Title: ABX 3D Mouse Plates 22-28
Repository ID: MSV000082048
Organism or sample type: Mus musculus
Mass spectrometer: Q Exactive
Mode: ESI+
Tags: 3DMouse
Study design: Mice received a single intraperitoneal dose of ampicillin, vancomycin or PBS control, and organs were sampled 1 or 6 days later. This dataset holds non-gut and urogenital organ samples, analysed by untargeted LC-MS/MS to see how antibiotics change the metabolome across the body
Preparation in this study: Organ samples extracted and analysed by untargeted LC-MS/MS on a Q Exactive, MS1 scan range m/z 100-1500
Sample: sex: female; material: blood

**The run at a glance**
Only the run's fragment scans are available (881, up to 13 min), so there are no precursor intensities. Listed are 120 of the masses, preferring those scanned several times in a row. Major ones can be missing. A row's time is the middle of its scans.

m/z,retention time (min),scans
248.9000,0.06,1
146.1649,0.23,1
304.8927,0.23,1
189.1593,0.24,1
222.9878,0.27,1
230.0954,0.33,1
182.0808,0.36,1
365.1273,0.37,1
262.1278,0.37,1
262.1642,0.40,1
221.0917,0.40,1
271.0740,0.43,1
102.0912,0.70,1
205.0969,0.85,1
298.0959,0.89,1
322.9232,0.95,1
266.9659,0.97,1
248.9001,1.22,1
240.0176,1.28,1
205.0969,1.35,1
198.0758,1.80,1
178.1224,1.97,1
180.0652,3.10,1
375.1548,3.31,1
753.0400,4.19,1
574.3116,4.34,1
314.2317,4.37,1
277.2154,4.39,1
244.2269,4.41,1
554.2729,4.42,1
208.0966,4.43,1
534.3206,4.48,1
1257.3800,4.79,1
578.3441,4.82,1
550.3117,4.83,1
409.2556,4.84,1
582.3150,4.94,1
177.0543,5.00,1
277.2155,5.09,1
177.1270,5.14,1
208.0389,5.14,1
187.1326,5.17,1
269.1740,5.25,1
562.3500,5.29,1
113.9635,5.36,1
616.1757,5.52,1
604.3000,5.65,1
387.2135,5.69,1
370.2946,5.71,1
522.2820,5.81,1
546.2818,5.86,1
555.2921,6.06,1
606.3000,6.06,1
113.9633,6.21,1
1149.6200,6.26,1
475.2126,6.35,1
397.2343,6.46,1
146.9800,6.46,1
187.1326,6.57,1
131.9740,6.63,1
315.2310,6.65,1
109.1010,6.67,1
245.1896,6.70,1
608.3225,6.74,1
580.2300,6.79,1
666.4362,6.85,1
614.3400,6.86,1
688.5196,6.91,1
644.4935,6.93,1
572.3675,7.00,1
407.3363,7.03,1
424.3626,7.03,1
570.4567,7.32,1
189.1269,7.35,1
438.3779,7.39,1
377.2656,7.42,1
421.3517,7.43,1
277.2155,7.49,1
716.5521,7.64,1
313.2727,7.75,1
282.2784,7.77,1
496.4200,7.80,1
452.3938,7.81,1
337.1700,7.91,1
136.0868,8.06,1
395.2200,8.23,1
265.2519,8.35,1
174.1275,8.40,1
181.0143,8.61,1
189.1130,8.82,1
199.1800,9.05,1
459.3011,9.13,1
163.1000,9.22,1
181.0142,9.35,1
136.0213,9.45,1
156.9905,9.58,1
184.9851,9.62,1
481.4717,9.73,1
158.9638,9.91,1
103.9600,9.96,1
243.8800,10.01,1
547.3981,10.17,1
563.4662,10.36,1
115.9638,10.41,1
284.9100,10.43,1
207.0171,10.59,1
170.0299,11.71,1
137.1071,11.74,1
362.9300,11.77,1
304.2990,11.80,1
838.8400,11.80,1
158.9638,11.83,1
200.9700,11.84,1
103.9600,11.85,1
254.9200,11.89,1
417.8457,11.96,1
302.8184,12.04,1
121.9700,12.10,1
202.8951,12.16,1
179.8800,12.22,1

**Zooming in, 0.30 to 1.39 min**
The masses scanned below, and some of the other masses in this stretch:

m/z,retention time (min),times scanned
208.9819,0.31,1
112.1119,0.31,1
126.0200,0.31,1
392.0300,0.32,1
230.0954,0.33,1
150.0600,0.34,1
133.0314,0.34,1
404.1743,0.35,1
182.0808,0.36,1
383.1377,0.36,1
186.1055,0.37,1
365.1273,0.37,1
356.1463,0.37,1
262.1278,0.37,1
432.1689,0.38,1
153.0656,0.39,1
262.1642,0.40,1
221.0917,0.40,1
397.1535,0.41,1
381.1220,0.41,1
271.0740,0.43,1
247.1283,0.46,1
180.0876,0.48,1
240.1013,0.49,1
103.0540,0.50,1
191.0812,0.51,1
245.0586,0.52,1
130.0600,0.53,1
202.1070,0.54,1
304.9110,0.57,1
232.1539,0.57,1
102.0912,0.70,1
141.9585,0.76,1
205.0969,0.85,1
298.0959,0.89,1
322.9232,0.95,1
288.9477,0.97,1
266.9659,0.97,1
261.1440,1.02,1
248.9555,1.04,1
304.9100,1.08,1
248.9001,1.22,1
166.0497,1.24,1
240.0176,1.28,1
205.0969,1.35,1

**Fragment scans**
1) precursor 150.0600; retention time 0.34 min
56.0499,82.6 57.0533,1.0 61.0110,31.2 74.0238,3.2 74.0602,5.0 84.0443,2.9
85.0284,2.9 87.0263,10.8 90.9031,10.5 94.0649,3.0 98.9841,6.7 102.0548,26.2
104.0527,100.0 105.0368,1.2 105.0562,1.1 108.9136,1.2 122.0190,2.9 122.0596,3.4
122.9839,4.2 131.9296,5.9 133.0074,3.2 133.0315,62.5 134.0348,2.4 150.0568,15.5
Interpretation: Likely formula C5H11NO2S ([M+H]+, ion C5H12NO2S+). Estimated probability 0.85. Class: Carboxylic acids and derivatives.
Peak formulas, by exact mass:
- 150.0568: C5H12NO2S+ precursor
- 133.0315: C5H9O2S+ (NH3 lost)
- 104.0527: C4H10NS+ (CH2O2 lost)
- 102.0548: C4H8NO2+ (CH4S lost)
- 87.0263: C4H7S+ (CH5NO2 lost)
- 74.0602: C3H8NO+ (C2H4OS lost)
- 61.0110: C2H5S+ (C3H7NO2 lost)
- 56.0499: C3H6N+ (C2H6O2S lost)
Candidates for C5H11NO2S [M+H]+, with the chance of each:
- 0.15 Methionine, CSCCC(N)C(=O)O
- 0.85 something else

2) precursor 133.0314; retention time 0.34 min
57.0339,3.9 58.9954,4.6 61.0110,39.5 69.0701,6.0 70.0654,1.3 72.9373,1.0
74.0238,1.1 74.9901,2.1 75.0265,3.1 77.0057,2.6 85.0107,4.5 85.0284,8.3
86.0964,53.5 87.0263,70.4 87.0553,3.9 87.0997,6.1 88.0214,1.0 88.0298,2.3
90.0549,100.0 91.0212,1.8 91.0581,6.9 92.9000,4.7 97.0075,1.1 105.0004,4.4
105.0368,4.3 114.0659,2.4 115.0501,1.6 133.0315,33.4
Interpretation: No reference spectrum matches. No formula scored well. Precursor loses CH2O2 to 87.0263. Low-mass fragments fit 85.0284 C4H5O2+, 69.0701 C5H9+.

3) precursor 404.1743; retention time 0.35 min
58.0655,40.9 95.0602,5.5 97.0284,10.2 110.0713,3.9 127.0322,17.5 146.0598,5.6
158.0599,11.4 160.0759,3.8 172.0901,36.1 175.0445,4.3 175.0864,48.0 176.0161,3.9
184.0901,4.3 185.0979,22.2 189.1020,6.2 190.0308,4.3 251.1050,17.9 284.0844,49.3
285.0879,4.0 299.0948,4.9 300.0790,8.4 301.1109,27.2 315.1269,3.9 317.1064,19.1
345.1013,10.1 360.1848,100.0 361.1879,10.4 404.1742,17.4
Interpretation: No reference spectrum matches. Candidate ion formulas, none certain: C19H26N5O3S+ 0.26. Precursor loses CO2 to 360.1848, C3H9N to 345.1013. Low-mass fragments fit 97.0284 C5H5O2+, 95.0602 C5H7N2+, 58.0655 C3H8N+.

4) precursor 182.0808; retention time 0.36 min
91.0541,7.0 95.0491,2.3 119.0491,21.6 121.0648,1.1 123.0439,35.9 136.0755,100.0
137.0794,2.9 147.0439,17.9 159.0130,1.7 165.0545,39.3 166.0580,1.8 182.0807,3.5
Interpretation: Level 2: Tyrosine | C9H11NO3 | [M+H]+ | NC(Cc1ccc(O)cc1)C(=O)O. Compound class: Organic acids and derivatives / Carboxylic acids and derivatives.
Peak formulas, by exact mass:
- 182.0807: C9H12NO3+ precursor
- 165.0545: C9H9O3+ (NH3 lost)
- 147.0439: C9H7O2+ (H2O + NH3 lost)
- 136.0755: C8H10NO+ (CH2O2 lost)
- 123.0439: C7H7O2+ (C2H5NO lost)
- 121.0648: C8H9O+ (CH3NO2 lost)
- 119.0491: C8H7O+ (CH5NO2 lost)
- 95.0491: C6H7O+ (C3H5NO2 lost)
- 91.0541: C7H7+ (C2H5NO3 lost)

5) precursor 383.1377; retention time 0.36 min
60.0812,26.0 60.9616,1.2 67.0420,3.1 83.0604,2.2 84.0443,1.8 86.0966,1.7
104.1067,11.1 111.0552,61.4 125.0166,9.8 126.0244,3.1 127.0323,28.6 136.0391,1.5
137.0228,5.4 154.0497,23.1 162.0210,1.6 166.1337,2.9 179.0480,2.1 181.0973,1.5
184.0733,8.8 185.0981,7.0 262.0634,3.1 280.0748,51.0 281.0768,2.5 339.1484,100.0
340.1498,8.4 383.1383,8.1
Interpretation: Likely formula C16H22N4O5S ([M+H]+, ion C16H23N4O5S+). Estimated probability 0.74. Class: Lactams.
Peak formulas, by exact mass:
- 383.1383: C16H23N4O5S+ precursor
- 339.1484: C15H23N4O3S+ (CO2 lost)
- 280.0748: C12H14N3O3S+ (C4H9NO2 lost)
- 154.0497: C7H8NO3+
- 137.0228: C7H5O3+
- 127.0323: C5H7N2S+
- 125.0166: C5H5N2S+
- 111.0552: C5H7N2O+
- 104.1067: C5H14NO+
- 60.0812: C3H10N+

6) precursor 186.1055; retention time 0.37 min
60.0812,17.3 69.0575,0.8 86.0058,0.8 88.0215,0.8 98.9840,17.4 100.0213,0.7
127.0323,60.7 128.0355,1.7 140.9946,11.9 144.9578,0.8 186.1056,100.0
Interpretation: Composition C8H16N3S+; not identified further. A better scan would help confirm this. Estimated probability 0.98.
Peak formulas, by exact mass:
- 186.1056: C8H16N3S+ precursor
- 127.0323: C5H7N2S+ (C3H9N lost)
- 60.0812: C3H10N+ (C5H6N2S lost)
Candidates for C8H16N3S [M]+, with the chance of each:
- 0.23 C[N+](C)(C)CCc1c[nH]c(=S)[nH]1
- 0.77 something else

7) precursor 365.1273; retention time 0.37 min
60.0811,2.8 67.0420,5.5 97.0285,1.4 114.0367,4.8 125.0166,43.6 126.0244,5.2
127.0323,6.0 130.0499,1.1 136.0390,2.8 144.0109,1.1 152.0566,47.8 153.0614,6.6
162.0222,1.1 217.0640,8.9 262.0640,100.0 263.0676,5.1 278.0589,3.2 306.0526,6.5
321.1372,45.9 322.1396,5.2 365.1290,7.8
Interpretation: Tentative composition C16H21N4O4S+. Estimated probability 0.82.
Peak formulas, by exact mass:
- 365.1290: C16H21N4O4S+ precursor
- 321.1372: C15H21N4O2S+ (CO2 lost)
- 262.0640: C12H12N3O2S+ (C4H9NO2 lost)
- 217.0640: C8H13N2O3S+ (C8H8N2O lost)
- 127.0323: C5H7N2S+
- 125.0166: C5H5N2S+
- 114.0367: C5H8NS+
Candidates for C16H21N4O4S [M]+, with the chance of each:
- 0.20 C[N+](C)(C)C(Cc1cnc(SCc2ccc([N+](=O)[O-])cc2)[nH]1)C(=O)O (in silico)
- 0.80 something else

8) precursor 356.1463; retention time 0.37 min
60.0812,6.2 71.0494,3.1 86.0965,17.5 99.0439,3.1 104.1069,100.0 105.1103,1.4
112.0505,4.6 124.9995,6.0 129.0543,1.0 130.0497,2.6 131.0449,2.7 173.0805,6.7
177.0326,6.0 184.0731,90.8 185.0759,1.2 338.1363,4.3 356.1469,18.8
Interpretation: A weak lead: LPC 5:1;O, C13H26NO8P, [M+H]+. Estimated probability 0.89.
Peak formulas, by exact mass:
- 356.1469: C13H27NO8P+ precursor
- 338.1363: C13H25NO7P+ (H2O lost)
- 184.0731: C5H15NO4P+ (C8H12O4 lost)
- 173.0805: C8H13O4+ (C5H14NO4P lost)
- 124.9995: C2H6O4P+
- 104.1069: C5H14NO+
- 86.0965: C5H12N+
- 60.0812: C3H10N+

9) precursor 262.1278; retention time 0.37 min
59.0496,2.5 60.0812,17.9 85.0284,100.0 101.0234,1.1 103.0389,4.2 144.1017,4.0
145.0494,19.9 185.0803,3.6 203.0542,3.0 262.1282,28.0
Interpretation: Level 3: CAR 4:1;O2 | C11H19NO6 | [M+H]+.
Peak formulas, by exact mass:
- 262.1282: C11H20NO6+ precursor
- 145.0494: C6H9O4+ (C5H11NO2 lost)
- 103.0389: C4H7O3+ (C7H13NO3 lost)
- 85.0284: C4H5O2+ (C7H15NO4 lost)
- 60.0812: C3H10N+

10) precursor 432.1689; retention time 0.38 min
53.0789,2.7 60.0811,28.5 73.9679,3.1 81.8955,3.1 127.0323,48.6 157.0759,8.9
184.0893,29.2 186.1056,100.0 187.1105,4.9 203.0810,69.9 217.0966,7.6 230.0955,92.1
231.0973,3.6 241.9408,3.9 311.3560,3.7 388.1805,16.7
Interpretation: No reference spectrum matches. No formula scored well. Precursor loses CO2 to 388.1805. Low-mass fragments fit 157.0759 C10H9N2+, 60.0811 C3H10N+.

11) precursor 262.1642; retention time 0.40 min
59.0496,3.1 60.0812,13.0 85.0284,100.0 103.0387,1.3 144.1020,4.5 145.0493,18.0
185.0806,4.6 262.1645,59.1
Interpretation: acylcarnitine; CAR 5:0;O; C12H23NO5; [M+H]+. Only the carbons, unsaturation and extra oxygens of the chain are known.
Peak formulas, by exact mass:
- 262.1645: C12H24NO5+ precursor
- 185.0806: C9H13O4+
- 145.0493: C6H9O4+ (C6H15NO lost)
- 144.1020: C7H14NO2+ (C5H10O3 lost)
- 85.0284: C4H5O2+ (C8H19NO3 lost)
- 60.0812: C3H10N+

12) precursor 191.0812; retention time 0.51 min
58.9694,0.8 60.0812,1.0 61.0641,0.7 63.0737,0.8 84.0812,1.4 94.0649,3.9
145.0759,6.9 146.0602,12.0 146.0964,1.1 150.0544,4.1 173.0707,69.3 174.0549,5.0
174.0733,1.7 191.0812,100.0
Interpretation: Composition C10H11N2O2+; not identified further. Estimated probability 1.00.
Peak formulas, by exact mass:
- 191.0812: C10H11N2O2+ precursor
- 174.0549: C10H8NO2+ (NH3 lost)
- 173.0707: C10H9N2O+ (H2O lost)
- 150.0544: C8H8NO2+ (C2H3N lost)
- 146.0602: C9H8NO+ (CH3NO lost)
- 145.0759: C9H9N2+ (CH2O2 lost)
- 94.0649: C6H8N+ (C4H3NO2 lost)

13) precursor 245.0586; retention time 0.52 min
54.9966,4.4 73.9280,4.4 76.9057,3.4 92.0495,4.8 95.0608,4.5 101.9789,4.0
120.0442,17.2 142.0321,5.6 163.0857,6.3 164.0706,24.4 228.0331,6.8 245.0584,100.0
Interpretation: Likely formula C9H12N2O4S ([M+H]+, ion C9H13N2O4S+). Estimated probability 0.79.
Peak formulas, by exact mass:
- 245.0584: C9H13N2O4S+ precursor
- 228.0331: C9H10NO4S+ (NH3 lost)
- 164.0706: C9H10NO2+ (H3NO2S lost)
- 163.0857: C9H11N2O+ (H2O3S lost)
- 142.0321: C6H8NOS+ (C3H5NO3 lost)
- 120.0442: C7H6NO+ (C2H7NO3S lost)
- 95.0608: C5H7N2+ (C4H6O4S lost)
- 92.0495: C6H6N+ (C3H7NO4S lost)

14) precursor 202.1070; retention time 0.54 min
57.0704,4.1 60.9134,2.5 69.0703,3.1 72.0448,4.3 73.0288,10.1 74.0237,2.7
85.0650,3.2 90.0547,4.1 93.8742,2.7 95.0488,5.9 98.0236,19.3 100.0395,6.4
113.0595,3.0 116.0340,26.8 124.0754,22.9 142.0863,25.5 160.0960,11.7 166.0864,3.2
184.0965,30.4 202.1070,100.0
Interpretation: Neutral formula C9H17NO5 ([M+H-H2O]+); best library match pantothenic acid, SMILES OC(=O)CCNC(=O)C(O)C(C)(C)CO. Regioisomers cannot be ruled out by MS2. Class: Organic oxygen compounds > Organooxygen compounds.
Peak formulas, by exact mass:
- 202.1070: C9H16NO4+ precursor
- 184.0965: C9H14NO3+ (H2O lost)
- 166.0864: C9H12NO2+ (2 H2O lost)
- 160.0960: C7H14NO3+ (C2H2O lost)
- 142.0863: C7H12NO2+ (C2H4O2 lost)
- 124.0754: C7H10NO+ (C2H6O3 lost)
- 116.0340: C4H6NO3+ (C5H10O lost)
- 113.0595: C6H9O2+ (C3H7NO2 lost)
- 100.0395: C4H6NO2+ (C5H10O2 lost)
- 98.0236: C4H4NO2+ (C5H12O2 lost)
- 95.0488: C6H7O+ (C3H9NO3 lost)
- 90.0547: C3H8NO2+ (C6H8O2 lost)
- 85.0650: C5H9O+ (C4H7NO3 lost)
- 74.0237: C2H4NO2+ (C7H12O2 lost)
- 73.0288: C3H5O2+ (C6H11NO2 lost)
- 72.0448: C3H6NO+ (C6H10O3 lost)
- 69.0703: C5H9+ (C4H7NO4 lost)
- 57.0704: C4H9+ (C5H7NO4 lost)

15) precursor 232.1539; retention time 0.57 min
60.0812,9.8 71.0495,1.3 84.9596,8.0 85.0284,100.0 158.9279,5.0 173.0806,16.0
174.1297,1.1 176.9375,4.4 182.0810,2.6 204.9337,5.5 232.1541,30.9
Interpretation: [M+H]+ of CAR 4:0, C11H21NO4 (rule-based lipid annotation). Branching and the place of the chain on the backbone are not determined.
Peak formulas, by exact mass:
- 232.1541: C11H22NO4+ precursor
- 173.0806: C8H13O4+ (C3H9N lost)
- 85.0284: C4H5O2+ (C7H17NO2 lost)
- 60.0812: C3H10N+ (C8H12O4 lost)

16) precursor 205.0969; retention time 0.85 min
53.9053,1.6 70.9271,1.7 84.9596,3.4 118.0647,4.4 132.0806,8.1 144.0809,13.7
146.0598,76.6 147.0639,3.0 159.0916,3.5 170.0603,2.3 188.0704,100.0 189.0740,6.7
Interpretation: Tryptophan, C11H12N2O2, [M+H]+, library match (level 2). SMILES c12ccccc1c(CC(N)C(=O)O)c[nH]2 Ambiguous: O=C(O)CNCc1c[nH]c2ccccc12 fits too. Class: Indoles and derivatives.
Peak formulas, by exact mass:
- 188.0704: C11H10NO2+ (NH3 lost)
- 170.0603: C11H8NO+ (H2O + NH3 lost)
- 159.0916: C10H11N2+ (CH2O2 lost)
- 146.0598: C9H8NO+ (C2H5NO lost)
- 144.0809: C10H10N+ (CH3NO2 lost)
- 132.0806: C9H10N+ (C2H3NO2 lost)
- 118.0647: C8H8N+ (C3H5NO2 lost)

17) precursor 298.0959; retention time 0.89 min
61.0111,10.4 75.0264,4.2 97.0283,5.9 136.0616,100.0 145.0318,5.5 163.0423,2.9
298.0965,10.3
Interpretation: [M+H]+, C11H15N5O3S, CSCC1OC(n2cnc3c(N)ncnc32)C(O)C1O, 5'-methylthioadenosine [level 2]. Belongs to Nucleosides, nucleotides, and analogues / 5-deoxyribonucleosides.
Peak formulas, by exact mass:
- 298.0965: C11H16N5O3S+ precursor
- 163.0423: C6H11O3S+ (C5H5N5 lost)
- 145.0318: C6H9O2S+ (C5H7N5O lost)
- 136.0616: C5H6N5+ protonated adenine
- 97.0283: C5H5O2+
- 75.0264: C3H7S+
- 61.0111: C2H5S+

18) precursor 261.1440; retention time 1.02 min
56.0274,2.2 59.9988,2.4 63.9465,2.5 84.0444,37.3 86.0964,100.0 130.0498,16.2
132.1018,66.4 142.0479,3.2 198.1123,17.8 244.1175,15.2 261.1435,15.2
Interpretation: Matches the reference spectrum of gamma-Glutamylleucine. Formula C11H20N2O5, ion [M+H]+, structure C(N)(CCC(O)=NC(CC(C)C)C(=O)O)C(=O)O. Regioisomers cannot be ruled out by MS2. Class: Organic acids and derivatives / Carboxylic acids and derivatives.
Peak formulas, by exact mass:
- 261.1435: C11H21N2O5+ precursor
- 244.1175: C11H18NO5+ (NH3 lost)
- 198.1123: C10H16NO3+ (CH5NO2 lost)
- 132.1018: C6H14NO2+ (C5H7NO3 lost)
- 130.0498: C5H8NO3+ (C6H13NO2 lost)
- 86.0964: C5H12N+ (C6H9NO5 lost)
- 84.0444: C4H6NO+ (C7H15NO4 lost)

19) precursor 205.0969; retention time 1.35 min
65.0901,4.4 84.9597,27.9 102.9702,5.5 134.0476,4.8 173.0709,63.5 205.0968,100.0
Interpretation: Likely formula C11H12N2O2 ([M+H]+, ion C11H13N2O2+). Estimated probability 0.90.
Peak formulas, by exact mass:
- 205.0968: C11H13N2O2+ precursor
- 173.0709: C10H9N2O+ (CH4O lost)
Candidates for C11H12N2O2 [M+H]+, with the chance of each:
- 0.11 2-(dimethoxymethyl)-1,8-naphthyridine, COC(OC)c1ccc2cccnc2n1
- 0.03 6-(methoxymethyl)-5-methyl-1H-quinazolin-2-one, COCc1ccc2[nH]c(=O)ncc2c1C
- 0.03 2-(dimethoxymethyl)-1,6-naphthyridine, COC(OC)c1ccc2cnccc2n1
- 0.83 something else

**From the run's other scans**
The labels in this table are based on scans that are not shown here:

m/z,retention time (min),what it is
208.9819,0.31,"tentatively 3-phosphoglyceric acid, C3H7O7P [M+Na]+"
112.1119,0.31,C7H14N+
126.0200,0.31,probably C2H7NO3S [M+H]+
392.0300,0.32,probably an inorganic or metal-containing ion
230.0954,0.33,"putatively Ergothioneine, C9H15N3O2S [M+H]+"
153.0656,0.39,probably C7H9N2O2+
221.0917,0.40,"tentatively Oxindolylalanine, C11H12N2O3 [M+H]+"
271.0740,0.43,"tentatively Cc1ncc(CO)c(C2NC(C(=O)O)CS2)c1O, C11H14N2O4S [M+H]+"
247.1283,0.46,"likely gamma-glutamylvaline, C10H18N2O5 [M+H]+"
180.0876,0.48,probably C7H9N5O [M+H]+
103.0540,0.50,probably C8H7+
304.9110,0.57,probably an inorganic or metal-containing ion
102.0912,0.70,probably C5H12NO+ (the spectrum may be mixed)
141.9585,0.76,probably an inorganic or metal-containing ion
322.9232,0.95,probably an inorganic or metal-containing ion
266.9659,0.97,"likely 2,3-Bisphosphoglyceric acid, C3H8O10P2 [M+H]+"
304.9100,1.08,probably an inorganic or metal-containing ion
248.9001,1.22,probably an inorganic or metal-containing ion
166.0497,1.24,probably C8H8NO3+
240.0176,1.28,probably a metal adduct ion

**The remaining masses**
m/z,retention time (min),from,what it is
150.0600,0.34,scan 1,probably C5H11NO2S [M+H]+
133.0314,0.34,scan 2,unassigned
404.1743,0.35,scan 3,unassigned
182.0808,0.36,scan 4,"putatively Tyrosine, C9H11NO3 [M+H]+"
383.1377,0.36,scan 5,probably C16H22N4O5S [M+H]+
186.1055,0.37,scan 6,probably C8H16N3S+
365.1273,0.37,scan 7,tentatively C16H21N4O4S+
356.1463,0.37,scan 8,"tentatively LPC 5:1;O, C13H26NO8P [M+H]+"
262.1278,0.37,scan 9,"CAR 4:1;O2, C11H19NO6 [M+H]+"
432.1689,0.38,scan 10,unassigned
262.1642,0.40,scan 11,"CAR 5:0;O, C12H23NO5 [M+H]+"
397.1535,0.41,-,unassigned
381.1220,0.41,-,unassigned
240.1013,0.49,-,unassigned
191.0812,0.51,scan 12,C10H11N2O2+
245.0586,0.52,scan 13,probably C9H12N2O4S [M+H]+
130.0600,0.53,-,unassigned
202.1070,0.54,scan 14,"putatively pantothenic acid, C9H17NO5 [M+H-H2O]+"
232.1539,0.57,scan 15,"CAR 4:0, C11H21NO4 [M+H]+"
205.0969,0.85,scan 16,"putatively Tryptophan or an isomer, C11H12N2O2 [M+H]+"
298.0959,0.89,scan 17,"putatively 5'-methylthioadenosine, C11H15N5O3S [M+H]+"
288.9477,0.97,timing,"probably [M+Na]+ of the molecule that gives 266.9659 (likely 2,3-Bisphosphoglyceric acid)"
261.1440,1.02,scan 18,"putatively gamma-Glutamylleucine or an isomer, C11H20N2O5 [M+H]+"
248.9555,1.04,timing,"probably [M+H-H2O]+ of the molecule that gives 266.9659 (likely 2,3-Bisphosphoglyceric acid)"
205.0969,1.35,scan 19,probably C11H12N2O2 [M+H]+

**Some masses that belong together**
- At 0.97 min, 3 masses probably come from one molecule, likely 2,3-Bisphosphoglyceric acid (C3H8O10P2): 266.9659 [M+H]+, 288.9477 [M+Na]+ and 248.9555 [M+H-H2O]+.